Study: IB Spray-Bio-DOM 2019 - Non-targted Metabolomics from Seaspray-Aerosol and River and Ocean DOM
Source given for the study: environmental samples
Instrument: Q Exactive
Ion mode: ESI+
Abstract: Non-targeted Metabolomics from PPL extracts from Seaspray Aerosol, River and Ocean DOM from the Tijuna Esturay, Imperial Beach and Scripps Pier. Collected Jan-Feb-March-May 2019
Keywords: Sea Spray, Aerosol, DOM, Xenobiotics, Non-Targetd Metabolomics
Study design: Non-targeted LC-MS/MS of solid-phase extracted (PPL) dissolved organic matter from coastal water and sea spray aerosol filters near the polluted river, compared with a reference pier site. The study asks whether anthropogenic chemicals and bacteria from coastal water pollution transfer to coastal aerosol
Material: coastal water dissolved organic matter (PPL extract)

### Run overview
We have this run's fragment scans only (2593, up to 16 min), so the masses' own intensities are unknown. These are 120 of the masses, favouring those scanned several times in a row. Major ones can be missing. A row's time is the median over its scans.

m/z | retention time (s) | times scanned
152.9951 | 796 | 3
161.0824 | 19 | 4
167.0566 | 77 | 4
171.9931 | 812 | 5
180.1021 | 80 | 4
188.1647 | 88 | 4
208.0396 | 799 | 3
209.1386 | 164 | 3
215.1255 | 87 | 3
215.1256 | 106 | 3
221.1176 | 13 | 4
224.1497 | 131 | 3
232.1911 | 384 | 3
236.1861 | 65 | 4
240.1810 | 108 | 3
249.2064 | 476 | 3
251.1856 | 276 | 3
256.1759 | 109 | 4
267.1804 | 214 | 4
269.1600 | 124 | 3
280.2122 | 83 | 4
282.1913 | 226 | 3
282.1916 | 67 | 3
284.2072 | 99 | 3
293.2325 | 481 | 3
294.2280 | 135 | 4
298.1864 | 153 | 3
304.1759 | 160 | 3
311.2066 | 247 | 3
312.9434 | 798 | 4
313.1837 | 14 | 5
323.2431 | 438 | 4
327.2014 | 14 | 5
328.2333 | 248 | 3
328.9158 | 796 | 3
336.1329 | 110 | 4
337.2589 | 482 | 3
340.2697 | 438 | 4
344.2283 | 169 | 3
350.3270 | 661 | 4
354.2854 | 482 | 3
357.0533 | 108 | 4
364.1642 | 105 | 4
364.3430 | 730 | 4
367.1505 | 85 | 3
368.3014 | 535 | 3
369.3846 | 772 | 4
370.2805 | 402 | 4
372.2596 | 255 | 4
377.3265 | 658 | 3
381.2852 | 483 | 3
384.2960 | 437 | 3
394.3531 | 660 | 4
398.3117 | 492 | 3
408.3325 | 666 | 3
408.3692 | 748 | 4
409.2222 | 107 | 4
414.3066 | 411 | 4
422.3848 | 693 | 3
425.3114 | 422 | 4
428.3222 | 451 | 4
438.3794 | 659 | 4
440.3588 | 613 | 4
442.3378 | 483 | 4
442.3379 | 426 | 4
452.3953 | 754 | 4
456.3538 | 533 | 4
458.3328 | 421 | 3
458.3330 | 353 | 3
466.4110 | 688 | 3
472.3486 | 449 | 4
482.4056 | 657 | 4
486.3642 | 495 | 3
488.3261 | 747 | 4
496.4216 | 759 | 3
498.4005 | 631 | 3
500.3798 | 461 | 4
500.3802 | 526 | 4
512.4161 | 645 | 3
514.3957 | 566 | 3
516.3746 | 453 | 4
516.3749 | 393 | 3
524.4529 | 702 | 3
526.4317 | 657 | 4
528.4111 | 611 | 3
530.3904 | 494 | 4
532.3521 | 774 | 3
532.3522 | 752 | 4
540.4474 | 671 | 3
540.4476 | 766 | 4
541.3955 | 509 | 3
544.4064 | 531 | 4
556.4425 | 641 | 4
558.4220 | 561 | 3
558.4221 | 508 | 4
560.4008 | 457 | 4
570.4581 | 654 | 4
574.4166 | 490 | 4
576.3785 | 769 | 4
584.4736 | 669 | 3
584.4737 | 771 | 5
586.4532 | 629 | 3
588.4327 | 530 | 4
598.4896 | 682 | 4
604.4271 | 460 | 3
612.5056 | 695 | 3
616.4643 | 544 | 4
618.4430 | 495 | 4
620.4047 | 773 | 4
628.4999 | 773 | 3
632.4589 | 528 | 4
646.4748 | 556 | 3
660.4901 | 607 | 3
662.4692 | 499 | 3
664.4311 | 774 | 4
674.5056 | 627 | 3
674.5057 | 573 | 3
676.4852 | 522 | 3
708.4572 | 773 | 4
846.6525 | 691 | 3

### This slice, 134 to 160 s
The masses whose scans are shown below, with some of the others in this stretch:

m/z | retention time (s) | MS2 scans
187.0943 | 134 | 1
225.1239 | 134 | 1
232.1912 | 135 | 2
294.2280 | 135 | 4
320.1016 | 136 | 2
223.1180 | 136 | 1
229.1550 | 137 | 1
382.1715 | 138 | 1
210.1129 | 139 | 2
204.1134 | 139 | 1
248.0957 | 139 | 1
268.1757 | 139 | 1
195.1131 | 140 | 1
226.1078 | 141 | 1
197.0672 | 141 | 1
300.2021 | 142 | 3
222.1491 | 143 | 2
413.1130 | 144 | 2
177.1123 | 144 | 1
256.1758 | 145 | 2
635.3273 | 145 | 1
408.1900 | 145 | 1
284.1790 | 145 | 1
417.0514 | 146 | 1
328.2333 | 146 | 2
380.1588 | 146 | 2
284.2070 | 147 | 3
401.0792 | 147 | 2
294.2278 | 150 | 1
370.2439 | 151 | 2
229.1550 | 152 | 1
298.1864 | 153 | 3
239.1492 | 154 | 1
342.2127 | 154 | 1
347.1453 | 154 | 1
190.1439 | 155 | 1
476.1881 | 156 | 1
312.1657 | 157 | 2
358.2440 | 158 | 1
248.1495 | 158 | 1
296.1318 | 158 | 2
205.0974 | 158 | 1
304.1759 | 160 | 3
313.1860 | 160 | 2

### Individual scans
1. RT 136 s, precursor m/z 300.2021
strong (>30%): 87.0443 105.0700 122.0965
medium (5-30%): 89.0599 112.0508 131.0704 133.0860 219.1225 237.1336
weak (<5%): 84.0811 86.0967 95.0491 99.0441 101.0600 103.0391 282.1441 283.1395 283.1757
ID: Composition C12H30NO7+; not identified further. Confidence 1.00. Likely class: Organooxygen compounds.
Fragment ions: 237.1336 C10H21O6+ | 219.1225 C10H19O5+ | 131.0704 C6H11O3+ | 105.0700 C8H9+ | 101.0600 C5H9O2+ | 89.0599 C4H9O2+ | 87.0443 C4H7O2+

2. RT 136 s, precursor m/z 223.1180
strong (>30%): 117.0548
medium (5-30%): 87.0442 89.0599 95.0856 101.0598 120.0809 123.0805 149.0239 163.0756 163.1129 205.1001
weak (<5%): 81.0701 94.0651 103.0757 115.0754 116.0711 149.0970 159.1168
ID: Fragments with one fitting formula: 120.0809 C8H10N+, 117.0548 C5H9O3+, 101.0598 C5H9O2+, 89.0599 C4H9O2+, 87.0442 C4H7O2+. Tentative formulas, best first: C9H19O6+ 0.31. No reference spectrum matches.

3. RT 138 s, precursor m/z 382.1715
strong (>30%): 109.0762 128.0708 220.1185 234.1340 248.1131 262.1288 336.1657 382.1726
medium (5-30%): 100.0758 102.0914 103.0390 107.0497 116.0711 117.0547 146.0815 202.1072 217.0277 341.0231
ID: Composition C15H28NO10+; not identified further. Confidence 1.00. Likely class: Carboxylic acids and derivatives.
Fragment ions: 382.1726 precursor | 336.1657 C14H26NO8+ (CH2O2 lost) | 262.1288 C11H20NO6+ | 248.1131 C10H18NO6+ | 234.1340 C10H20NO5+ | 220.1185 C9H18NO5+ | 202.1072 C9H16NO4+ | 146.0815 C6H12NO3+ | 128.0708 C6H10NO2+ | 117.0547 C5H9O3+ | 116.0711 C5H10NO2+ | 107.0497 C7H7O+ | 103.0390 C4H7O3+ | 102.0914 C5H12NO+ | 100.0758 C5H10NO+

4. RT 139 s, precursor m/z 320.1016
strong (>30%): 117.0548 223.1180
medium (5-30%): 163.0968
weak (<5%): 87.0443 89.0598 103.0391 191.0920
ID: Tentative formulas, best first: C9H22NO9S+ 0.85. Assuming C9H22NO9S+: assigned ions: 223.1180 C9H19O6+, 163.0968 C7H15O4+, 117.0548 C5H9O3+. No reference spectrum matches.

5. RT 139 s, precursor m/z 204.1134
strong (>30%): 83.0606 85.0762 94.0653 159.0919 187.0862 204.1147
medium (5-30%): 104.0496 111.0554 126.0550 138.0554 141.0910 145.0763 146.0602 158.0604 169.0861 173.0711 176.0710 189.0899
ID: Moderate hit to 4-Aminoantipyrine, Cc1c(N)c(=O)n(-c2ccccc2)n1C; C11H13N3O as [M+H]+. The formula is firmer than the structure. Compound class: Organoheterocyclic compounds > Azoles.
Fragment ions: 204.1147 precursor | 187.0862 C11H11N2O+ (NH3 lost) | 159.0919 C10H11N2+ (CH3NO lost) | 158.0604 C10H8NO+ (CH6N2 lost) | 146.0602 C9H8NO+ (C2H6N2 lost) | 145.0763 C9H9N2+ (C2H5NO lost) | 111.0554 C5H7N2O+ (C6H7N lost) | 104.0496 C7H6N+ | 94.0653 C6H8N+ | 85.0762 C4H9N2+ | 83.0606 C4H7N2+

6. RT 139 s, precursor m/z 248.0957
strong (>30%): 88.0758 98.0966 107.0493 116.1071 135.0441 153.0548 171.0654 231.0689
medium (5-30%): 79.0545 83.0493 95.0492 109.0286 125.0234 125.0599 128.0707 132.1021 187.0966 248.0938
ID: Ion formula probably C10H18NO4S+. Confidence 0.77.
Fragment ions: 248.0938 precursor | 231.0689 C10H15O4S+ (NH3 lost) | 187.0966 C9H15O4+ (CH3NS lost) | 171.0654 C8H11O4+ (C2H7NS lost) | 153.0548 C8H9O3+ | 135.0441 C8H7O2+ | 125.0599 C7H9O2+ | 125.0234 C6H5O3+ | 109.0286 C6H5O2+ | 107.0493 C7H7O+ | 95.0492 C6H7O+ | 83.0493 C5H7O+ | 79.0545 C6H7+

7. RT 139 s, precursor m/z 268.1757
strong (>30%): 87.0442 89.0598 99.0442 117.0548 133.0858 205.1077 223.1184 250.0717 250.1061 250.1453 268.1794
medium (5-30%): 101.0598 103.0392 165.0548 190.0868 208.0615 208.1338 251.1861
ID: Losses from the precursor: C2H7N to 223.1184. Fragments with one fitting formula: 89.0598 C4H9O2+. Possible markers: 89.0598 (polyethylene glycol unit). Formula: undetermined. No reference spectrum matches.

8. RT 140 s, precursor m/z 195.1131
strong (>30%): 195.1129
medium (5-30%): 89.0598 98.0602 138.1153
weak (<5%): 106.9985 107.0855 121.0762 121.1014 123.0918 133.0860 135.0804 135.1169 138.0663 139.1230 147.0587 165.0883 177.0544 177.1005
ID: Composition C10H15N2O2+; not identified further. Confidence 0.99.
Fragment ions: 195.1129 precursor | 139.1230 C8H15N2+ (C2O2 lost) | 135.0804 C9H11O+ (CH4N2O lost) | 123.0918 C7H11N2+ (C3H4O2 lost) | 121.1014 C9H13+ (CH2N2O2 lost) | 121.0762 C7H9N2+ (C3H6O2 lost) | 107.0855 C8H11+ (C2H4N2O2 lost) | 98.0602 C5H8NO+ (C5H7NO lost)

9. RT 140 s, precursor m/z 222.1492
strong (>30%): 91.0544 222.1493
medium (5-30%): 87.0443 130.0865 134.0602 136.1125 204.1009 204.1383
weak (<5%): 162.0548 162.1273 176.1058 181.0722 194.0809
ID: Composition C13H20NO2+; not identified further. Confidence 1.00.
Fragment ions: 222.1493 precursor | 204.1383 C13H18NO+ (H2O lost) | 136.1125 C9H14N+ (C4H6O2 lost) | 134.0602 C8H8NO+ (C5H12O lost) | 130.0865 C6H12NO2+ (C7H8 lost) | 91.0544 C7H7+ | 87.0443 C4H7O2+

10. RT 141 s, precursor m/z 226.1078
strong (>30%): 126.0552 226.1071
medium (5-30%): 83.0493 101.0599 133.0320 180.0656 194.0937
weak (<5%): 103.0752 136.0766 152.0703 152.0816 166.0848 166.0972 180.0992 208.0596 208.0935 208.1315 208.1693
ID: C11H16NO4+; most likely C11H15NO4 as [M+H]+. No structure assigned. Confidence 0.90.
Chance of each structure for C11H15NO4 [M+H]+: 5-(3-hydroxy-2-methyl-4-oxo-1-pyridinyl)pentanoic acid, Cc1c(O)c(=O)ccn1CCCCC(=O)O 0.04 | Cc1cc(O)cc(=O)n1CCCCC(=O)O (in silico) 0.04 | 4-(3,4-dimethyl-2,5-dioxopyrrol-1-yl)pentanoic acid, CC1=C(C)C(=O)N(C(C)CCC(=O)O)C1=O 0.03 | not listed 0.89
Fragment ions: 226.1071 precursor | 180.0656 C9H10NO3+ (C2H6O lost) | 152.0703 C8H10NO2+ (C3H6O2 lost) | 126.0552 C6H8NO2+ | 101.0599 C5H9O2+ | 83.0493 C5H7O+

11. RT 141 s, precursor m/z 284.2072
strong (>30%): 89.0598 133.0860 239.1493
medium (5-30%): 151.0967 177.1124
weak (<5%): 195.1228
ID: Tentatively 3,6,9,12,15-Pentaoxaheptadecan-1-ol, CCOCCOCCOCCOCCOCCO (C12H26O6, [M+NH4]+). Confidence 0.55. Likely class: Organooxygen compounds.
Chance of each structure for C12H26O6 [M+NH4]+: 3,6,9,12,15-Pentaoxaheptadecan-1-ol, CCOCCOCCOCCOCCOCCO 0.55 | not listed 0.45
Fragment ions: 239.1493 C10H23O6+ (C2H7N lost) | 195.1228 C8H19O5+ (C4H11NO lost) | 151.0967 C6H15O4+ | 89.0598 C4H9O2+

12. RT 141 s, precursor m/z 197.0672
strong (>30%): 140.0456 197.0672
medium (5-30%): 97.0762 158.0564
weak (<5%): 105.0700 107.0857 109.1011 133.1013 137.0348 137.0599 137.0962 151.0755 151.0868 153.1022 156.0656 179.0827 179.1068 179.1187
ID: C7H9N4O3+; most likely C7H8N4O3 as [M+H]+. No structure assigned. Confidence 0.99.
Chance of each structure for C7H8N4O3 [M+H]+: 1,7-dimethyluric acid, Cn1c(=O)[nH]c2[nH]c(=O)n(C)c2c1=O 0.16 | not listed 0.84
Fragment ions: 197.0672 precursor | 158.0564 C5H8N3O3+ (C2HN lost) | 140.0456 C5H6N3O2+ (C2H3NO lost) | 137.0348 C6H5N2O2+ (CH4N2O lost) | 97.0762 C5H9N2+ (C2N2O3 lost)

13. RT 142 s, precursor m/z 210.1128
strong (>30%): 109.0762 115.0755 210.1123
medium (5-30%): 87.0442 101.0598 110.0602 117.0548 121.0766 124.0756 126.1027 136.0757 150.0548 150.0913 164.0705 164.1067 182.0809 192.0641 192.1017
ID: Composition C11H16NO3+; not identified further. Confidence 1.00.
Fragment ions: 210.1123 precursor | 192.1017 C11H14NO2+ (H2O lost) | 182.0809 C9H12NO3+ (C2H4 lost) | 164.1067 C10H14NO+ (CH2O2 lost) | 164.0705 C9H10NO2+ (C2H6O lost) | 150.0913 C9H12NO+ (C2H4O2 lost) | 150.0548 C8H8NO2+ (C3H8O lost) | 136.0757 C8H10NO+ (C3H6O2 lost) | 124.0756 C7H10NO+ (C4H6O2 lost) | 117.0548 C5H9O3+ (C6H7N lost) | 115.0755 C6H11O2+ (C5H5NO lost) | 110.0602 C6H8NO+ | 101.0598 C5H9O2+ | 87.0442 C4H7O2+

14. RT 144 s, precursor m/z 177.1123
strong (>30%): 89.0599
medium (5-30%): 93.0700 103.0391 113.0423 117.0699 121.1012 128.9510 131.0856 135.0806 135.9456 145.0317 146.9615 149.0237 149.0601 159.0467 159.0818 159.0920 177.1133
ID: Composition C8H17O4+; not identified further. A better scan would help confirm this. Confidence 0.92.
Fragment ions: 177.1133 precursor | 103.0391 C4H7O3+ (C4H10O lost) | 93.0700 C7H9+ | 89.0599 C4H9O2+ (C4H8O2 lost)

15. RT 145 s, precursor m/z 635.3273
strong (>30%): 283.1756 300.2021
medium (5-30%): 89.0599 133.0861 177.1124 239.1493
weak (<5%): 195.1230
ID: Fragments with one fitting formula: 89.0599 C4H9O2+. Possible markers: 89.0599 (polyethylene glycol unit). Formula: undetermined. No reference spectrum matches.

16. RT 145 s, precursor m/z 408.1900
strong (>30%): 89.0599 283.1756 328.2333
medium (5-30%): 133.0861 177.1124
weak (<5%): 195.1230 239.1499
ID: Losses from the precursor: SO3 to 328.2333. Fragments with one fitting formula: 89.0599 C4H9O2+. Possible markers: 89.0599 (polyethylene glycol unit). Formula: undetermined. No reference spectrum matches.

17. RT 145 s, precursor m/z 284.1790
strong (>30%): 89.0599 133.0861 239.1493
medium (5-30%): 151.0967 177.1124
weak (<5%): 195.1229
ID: Tentatively Hexaethylene glycol, OCCOCCOCCOCCOCCOCCO (C12H26O7, [M+H]+). What was isolated is the M+1 isotope of that ion. Confidence 0.56.

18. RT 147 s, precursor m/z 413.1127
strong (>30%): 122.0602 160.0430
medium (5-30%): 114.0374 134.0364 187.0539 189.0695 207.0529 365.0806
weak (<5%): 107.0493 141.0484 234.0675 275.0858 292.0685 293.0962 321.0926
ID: Fragments with one fitting formula: 122.0602 C7H8NO+. Tentative formulas, best first: C16H21N4O7S+ 0.49. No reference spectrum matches.

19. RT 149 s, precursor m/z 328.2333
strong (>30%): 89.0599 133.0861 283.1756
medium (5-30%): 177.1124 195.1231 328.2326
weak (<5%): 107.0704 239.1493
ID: Tentatively CCOCCOCCOCCOCCOCCOCCO (C14H30O7, [M+NH4]+). Confidence 0.63. Likely class: Organooxygen compounds.
Chance of each structure for C14H30O7 [M+NH4]+: CCOCCOCCOCCOCCOCCOCCO 0.63 | not listed 0.37
Fragment ions: 328.2326 precursor | 283.1756 C12H27O7+ (C2H7N lost) | 239.1493 C10H23O6+ (C4H11NO lost) | 195.1231 C8H19O5+ | 177.1124 C8H17O4+ | 89.0599 C4H9O2+

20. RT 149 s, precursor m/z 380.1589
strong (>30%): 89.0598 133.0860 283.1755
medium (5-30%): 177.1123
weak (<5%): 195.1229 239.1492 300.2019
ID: Tentatively O=S(=O)(O)OCCOCCOCCOCCOCCOCCO (C12H26O10S, [M+NH4]+). Confidence 0.63. Likely class: Organic sulfuric acids and derivatives.
Chance of each structure for C12H26O10S [M+NH4]+: O=S(=O)(O)OCCOCCOCCOCCOCCOCCO 0.63 | not listed 0.37
Fragment ions: 283.1755 C12H27O7+ (H3NO3S lost) | 177.1123 C8H17O4+ | 89.0598 C4H9O2+

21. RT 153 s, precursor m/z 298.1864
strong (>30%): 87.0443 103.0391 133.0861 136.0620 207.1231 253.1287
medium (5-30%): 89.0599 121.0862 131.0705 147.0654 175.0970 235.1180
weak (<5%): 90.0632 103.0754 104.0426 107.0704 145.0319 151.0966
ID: C12H28NO7+; most likely C12H24O7 as [M+NH4]+. No structure assigned. A better scan would help confirm this. Confidence 0.74.
Chance of each structure for C12H24O7 [M+NH4]+: CCOC(=O)COCCOCCOCCOCCO 0.21 | not listed 0.79
Fragment ions: 253.1287 C10H21O7+ (C2H7N lost) | 235.1180 C10H19O6+ | 207.1231 C9H19O5+ (C3H9NO2 lost) | 147.0654 C6H11O4+ | 131.0705 C6H11O3+ | 121.0862 C5H13O3+ | 103.0754 C5H11O2+ | 103.0391 C4H7O3+ | 89.0599 C4H9O2+ | 87.0443 C4H7O2+

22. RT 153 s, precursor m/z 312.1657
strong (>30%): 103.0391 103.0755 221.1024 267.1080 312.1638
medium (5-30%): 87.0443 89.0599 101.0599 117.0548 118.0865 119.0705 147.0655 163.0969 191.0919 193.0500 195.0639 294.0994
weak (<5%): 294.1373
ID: C12H26NO8+; most likely C12H22O8 as [M+NH4]+. No structure assigned. Confidence 0.78.
Chance of each structure for C12H22O8 [M+NH4]+: CCOC(=O)COCCOCCOCCOCC(=O)O 0.07 | COC(=O)CCOCCOCCOCCOCC(=O)O 0.03 | not listed 0.90
Fragment ions: 312.1638 precursor | 267.1080 C10H19O8+ (C2H7N lost) | 221.1024 C9H17O6+ (C3H9NO2 lost) | 191.0919 C8H15O5+ | 163.0969 C7H15O4+ | 147.0655 C6H11O4+ | 119.0705 C5H11O3+ | 117.0548 C5H9O3+ | 103.0755 C5H11O2+ | 103.0391 C4H7O3+ | 101.0599 C5H9O2+ | 89.0599 C4H9O2+ | 87.0443 C4H7O2+

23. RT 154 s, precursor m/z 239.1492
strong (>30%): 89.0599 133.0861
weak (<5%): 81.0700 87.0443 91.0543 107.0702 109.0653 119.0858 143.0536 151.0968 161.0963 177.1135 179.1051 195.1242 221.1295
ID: Tentatively pentaethylene glycol, OCCOCCOCCOCCOCCO (C10H22O6, [M+H]+). Confidence 0.68. Likely class: Organooxygen compounds.
Chance of each structure for C10H22O6 [M+H]+: pentaethylene glycol, OCCOCCOCCOCCOCCO 0.68 | not listed 0.32
Fragment ions: 89.0599 C4H9O2+

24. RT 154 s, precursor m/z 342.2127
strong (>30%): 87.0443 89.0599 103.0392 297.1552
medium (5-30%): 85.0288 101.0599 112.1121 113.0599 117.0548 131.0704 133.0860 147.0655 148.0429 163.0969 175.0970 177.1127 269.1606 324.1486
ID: C14H32NO8+; most likely C14H28O8 as [M+NH4]+. No structure assigned. Confidence 0.89.
Chance of each structure for C14H28O8 [M+NH4]+: CCOC(=O)COCCOCCOCCOCCOCCO 0.12 | formylmethyl hexaethylene glycol, O=CCOCCOCCOCCOCCOCCOCCO 0.09 | not listed 0.79
Fragment ions: 297.1552 C12H25O8+ (C2H7N lost) | 269.1606 C11H25O7+ (C3H7NO lost) | 177.1127 C8H17O4+ | 175.0970 C8H15O4+ | 163.0969 C7H15O4+ | 147.0655 C6H11O4+ | 131.0704 C6H11O3+ | 117.0548 C5H9O3+ | 113.0599 C6H9O2+ | 103.0392 C4H7O3+ | 101.0599 C5H9O2+ | 89.0599 C4H9O2+ | 87.0443 C4H7O2+ | 85.0288 C4H5O2+

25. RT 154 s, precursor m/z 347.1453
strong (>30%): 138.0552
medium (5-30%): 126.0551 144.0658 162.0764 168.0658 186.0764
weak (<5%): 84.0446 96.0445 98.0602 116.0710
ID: Tentatively (NAM)-A, CC(=O)NC1C(O)OC(CO)C(O)C1OC(C)C(=O)NC(C)C(=O)O (C14H24N2O9, [M+H-H2O]+). Confidence 0.51. Likely class: Organooxygen compounds.
Chance of each structure for C14H24N2O9 [M+H-H2O]+: (NAM)-A, CC(=O)NC1C(O)OC(CO)C(O)C1OC(C)C(=O)NC(C)C(=O)O 0.51 | not listed 0.49
Fragment ions: 186.0764 C8H12NO4+ | 168.0658 C8H10NO3+ | 162.0764 C6H12NO4+ | 144.0658 C6H10NO3+ | 138.0552 C7H8NO2+ | 126.0551 C6H8NO2+ | 98.0602 C5H8NO+ | 96.0445 C5H6NO+

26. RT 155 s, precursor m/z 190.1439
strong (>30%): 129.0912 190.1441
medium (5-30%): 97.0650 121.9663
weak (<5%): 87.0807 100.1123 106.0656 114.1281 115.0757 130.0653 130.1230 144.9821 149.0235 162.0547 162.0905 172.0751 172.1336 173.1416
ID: Composition C9H20NO3+; not identified further. Confidence 0.97.
Fragment ions: 190.1441 precursor | 172.1336 C9H18NO2+ (H2O lost) | 130.1230 C7H16NO+ (C2H4O2 lost) | 129.0912 C7H13O2+ (C2H7NO lost) | 100.1123 C6H14N+ (C3H6O3 lost) | 97.0650 C6H9O+ | 87.0807 C5H11O+

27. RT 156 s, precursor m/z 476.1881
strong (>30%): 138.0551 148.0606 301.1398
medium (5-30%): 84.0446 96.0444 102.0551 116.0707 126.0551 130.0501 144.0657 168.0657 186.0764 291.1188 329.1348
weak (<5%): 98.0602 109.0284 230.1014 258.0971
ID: Putatively (anNAM)-Ae (C19H29N3O11, [M+H]+): CC(=O)NC1C2OCC(O2)C(O)C1OC(C)C(=O)NC(C)C(=O)NC(CCC(=O)O)C(=O)O No standard was run, so an isomer is possible. Belongs to Organic acids and derivatives > Carboxylic acids and derivatives.
Fragment ions: 329.1348 C14H21N2O7+ (*C(=O)C(C)NC(=O)C(C)OC1C(O)C2COC(O2)C1NC(C)=O) | 301.1398 C13H21N2O6+ (*C(C)NC(=O)C(C)OC1C(O)C2COC(O2)C1NC(C)=O) | 258.0971 C11H16NO6+ (*C(=O)C(C)OC1C(O)C2COC(O2)C1NC(C)=O) | 186.0764 C8H12NO4+ (*C1C(O)C2COC(O2)C1NC(C)=O) | 168.0657 C8H10NO3+ | 148.0606 C5H10NO4+ (*NC(CCC(=O)O)C(=O)O) | 144.0657 C6H10NO3+ | 138.0551 C7H8NO2+ | 130.0501 C5H8NO3+ | 126.0551 C6H8NO2+ | 116.0707 C5H10NO2+ | 102.0551 C4H8NO2+ | 98.0602 C5H8NO+

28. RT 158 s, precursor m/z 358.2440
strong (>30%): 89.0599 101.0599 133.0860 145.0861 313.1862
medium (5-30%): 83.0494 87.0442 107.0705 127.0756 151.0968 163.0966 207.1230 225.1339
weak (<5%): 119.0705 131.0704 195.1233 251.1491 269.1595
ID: C15H36NO8+; most likely C15H32O8 as [M+NH4]+. No structure assigned. Confidence 0.84.
Fragment ions: 313.1862 C13H29O8+ (C2H7N lost) | 225.1339 C9H21O6+ | 195.1233 C8H19O5+ | 163.0966 C7H15O4+ | 151.0968 C6H15O4+ | 145.0861 C7H13O3+ | 131.0704 C6H11O3+ | 127.0756 C7H11O2+ | 119.0705 C5H11O3+ | 107.0705 C4H11O3+ | 101.0599 C5H9O2+ | 89.0599 C4H9O2+ | 87.0442 C4H7O2+ | 83.0494 C5H7O+

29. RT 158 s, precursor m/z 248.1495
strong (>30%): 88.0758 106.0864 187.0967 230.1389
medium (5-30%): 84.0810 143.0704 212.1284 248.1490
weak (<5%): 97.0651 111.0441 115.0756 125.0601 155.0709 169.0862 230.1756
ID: C11H22NO5+; most likely C11H21NO5 as [M+H]+. No structure assigned. Confidence 1.00.
Fragment ions: 248.1490 precursor | 230.1389 C11H20NO4+ (H2O lost) | 212.1284 C11H18NO3+ (2 H2O lost) | 187.0967 C9H15O4+ (C2H7NO lost) | 143.0704 C7H11O3+ | 115.0756 C6H11O2+ | 106.0864 C4H12NO2+ | 97.0651 C6H9O+ | 88.0758 C4H10NO+ | 84.0810 C5H10N+

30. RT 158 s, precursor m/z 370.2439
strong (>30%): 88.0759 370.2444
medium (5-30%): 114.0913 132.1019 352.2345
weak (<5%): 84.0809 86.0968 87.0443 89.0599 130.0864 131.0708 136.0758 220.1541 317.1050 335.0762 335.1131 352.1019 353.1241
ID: Composition C16H36NO8+; not identified further. Confidence 0.99.
Fragment ions: 370.2444 precursor | 132.1019 C6H14NO2+ | 114.0913 C6H12NO+ | 88.0759 C4H10NO+ | 87.0443 C4H7O2+ | 84.0809 C5H10N+

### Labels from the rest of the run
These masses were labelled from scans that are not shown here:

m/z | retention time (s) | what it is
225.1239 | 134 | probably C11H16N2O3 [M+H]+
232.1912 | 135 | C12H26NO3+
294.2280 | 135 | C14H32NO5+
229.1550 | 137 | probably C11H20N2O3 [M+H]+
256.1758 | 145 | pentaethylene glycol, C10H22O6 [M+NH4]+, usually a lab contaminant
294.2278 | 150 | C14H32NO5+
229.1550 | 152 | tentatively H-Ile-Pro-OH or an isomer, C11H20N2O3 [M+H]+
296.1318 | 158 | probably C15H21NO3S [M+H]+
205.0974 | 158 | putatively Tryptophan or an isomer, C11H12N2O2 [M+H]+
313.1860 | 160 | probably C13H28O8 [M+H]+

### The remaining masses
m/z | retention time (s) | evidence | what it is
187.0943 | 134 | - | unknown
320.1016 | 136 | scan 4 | unknown
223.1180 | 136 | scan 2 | unknown
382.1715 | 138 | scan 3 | C15H28NO10+
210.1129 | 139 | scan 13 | C11H16NO3+
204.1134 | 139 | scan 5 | tentatively 4-Aminoantipyrine or an isomer, C11H13N3O [M+H]+
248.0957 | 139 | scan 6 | tentatively C10H18NO4S+
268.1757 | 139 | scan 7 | unknown
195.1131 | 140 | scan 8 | C10H15N2O2+
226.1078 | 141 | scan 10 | probably C11H15NO4 [M+H]+
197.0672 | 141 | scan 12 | probably C7H8N4O3 [M+H]+
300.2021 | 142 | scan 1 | C12H30NO7+, in a PEG-type series, so probably a contaminant
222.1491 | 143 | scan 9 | C13H20NO2+
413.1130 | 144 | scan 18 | unknown
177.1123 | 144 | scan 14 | probably C8H17O4+
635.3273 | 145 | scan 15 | unknown
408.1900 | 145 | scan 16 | unknown
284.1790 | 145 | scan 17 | perhaps an isotope peak of C12H27O7+
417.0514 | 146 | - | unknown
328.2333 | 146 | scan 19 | tentatively CCOCCOCCOCCOCCOCCOCCO, C14H30O7 [M+NH4]+, usually a lab contaminant
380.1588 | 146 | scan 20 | tentatively O=S(=O)(O)OCCOCCOCCOCCOCCOCCO, C12H26O10S [M+NH4]+, usually a lab contaminant
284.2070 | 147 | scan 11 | tentatively 3,6,9,12,15-Pentaoxaheptadecan-1-ol, C12H26O6 [M+NH4]+, usually a lab contaminant
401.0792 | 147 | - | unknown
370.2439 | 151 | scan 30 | C16H36NO8+
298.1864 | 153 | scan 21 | probably C12H24O7 [M+NH4]+, in a PEG-type series, so probably a contaminant
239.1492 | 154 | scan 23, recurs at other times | tentatively pentaethylene glycol, C10H22O6 [M+H]+, usually a lab contaminant (perhaps background, or a peak's tail)
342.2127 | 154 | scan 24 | probably C14H28O8 [M+NH4]+, in a PEG-type series, so probably a contaminant
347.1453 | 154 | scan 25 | tentatively (NAM)-A, C14H24N2O9 [M+H-H2O]+
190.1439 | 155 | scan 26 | C9H20NO3+
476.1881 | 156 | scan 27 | putatively (anNAM)-Ae, C19H29N3O11 [M+H]+
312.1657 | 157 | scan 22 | probably C12H22O8 [M+NH4]+
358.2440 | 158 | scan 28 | probably C15H32O8 [M+NH4]+, in a PEG-type series, so probably a contaminant
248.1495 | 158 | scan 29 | probably C11H21NO5 [M+H]+
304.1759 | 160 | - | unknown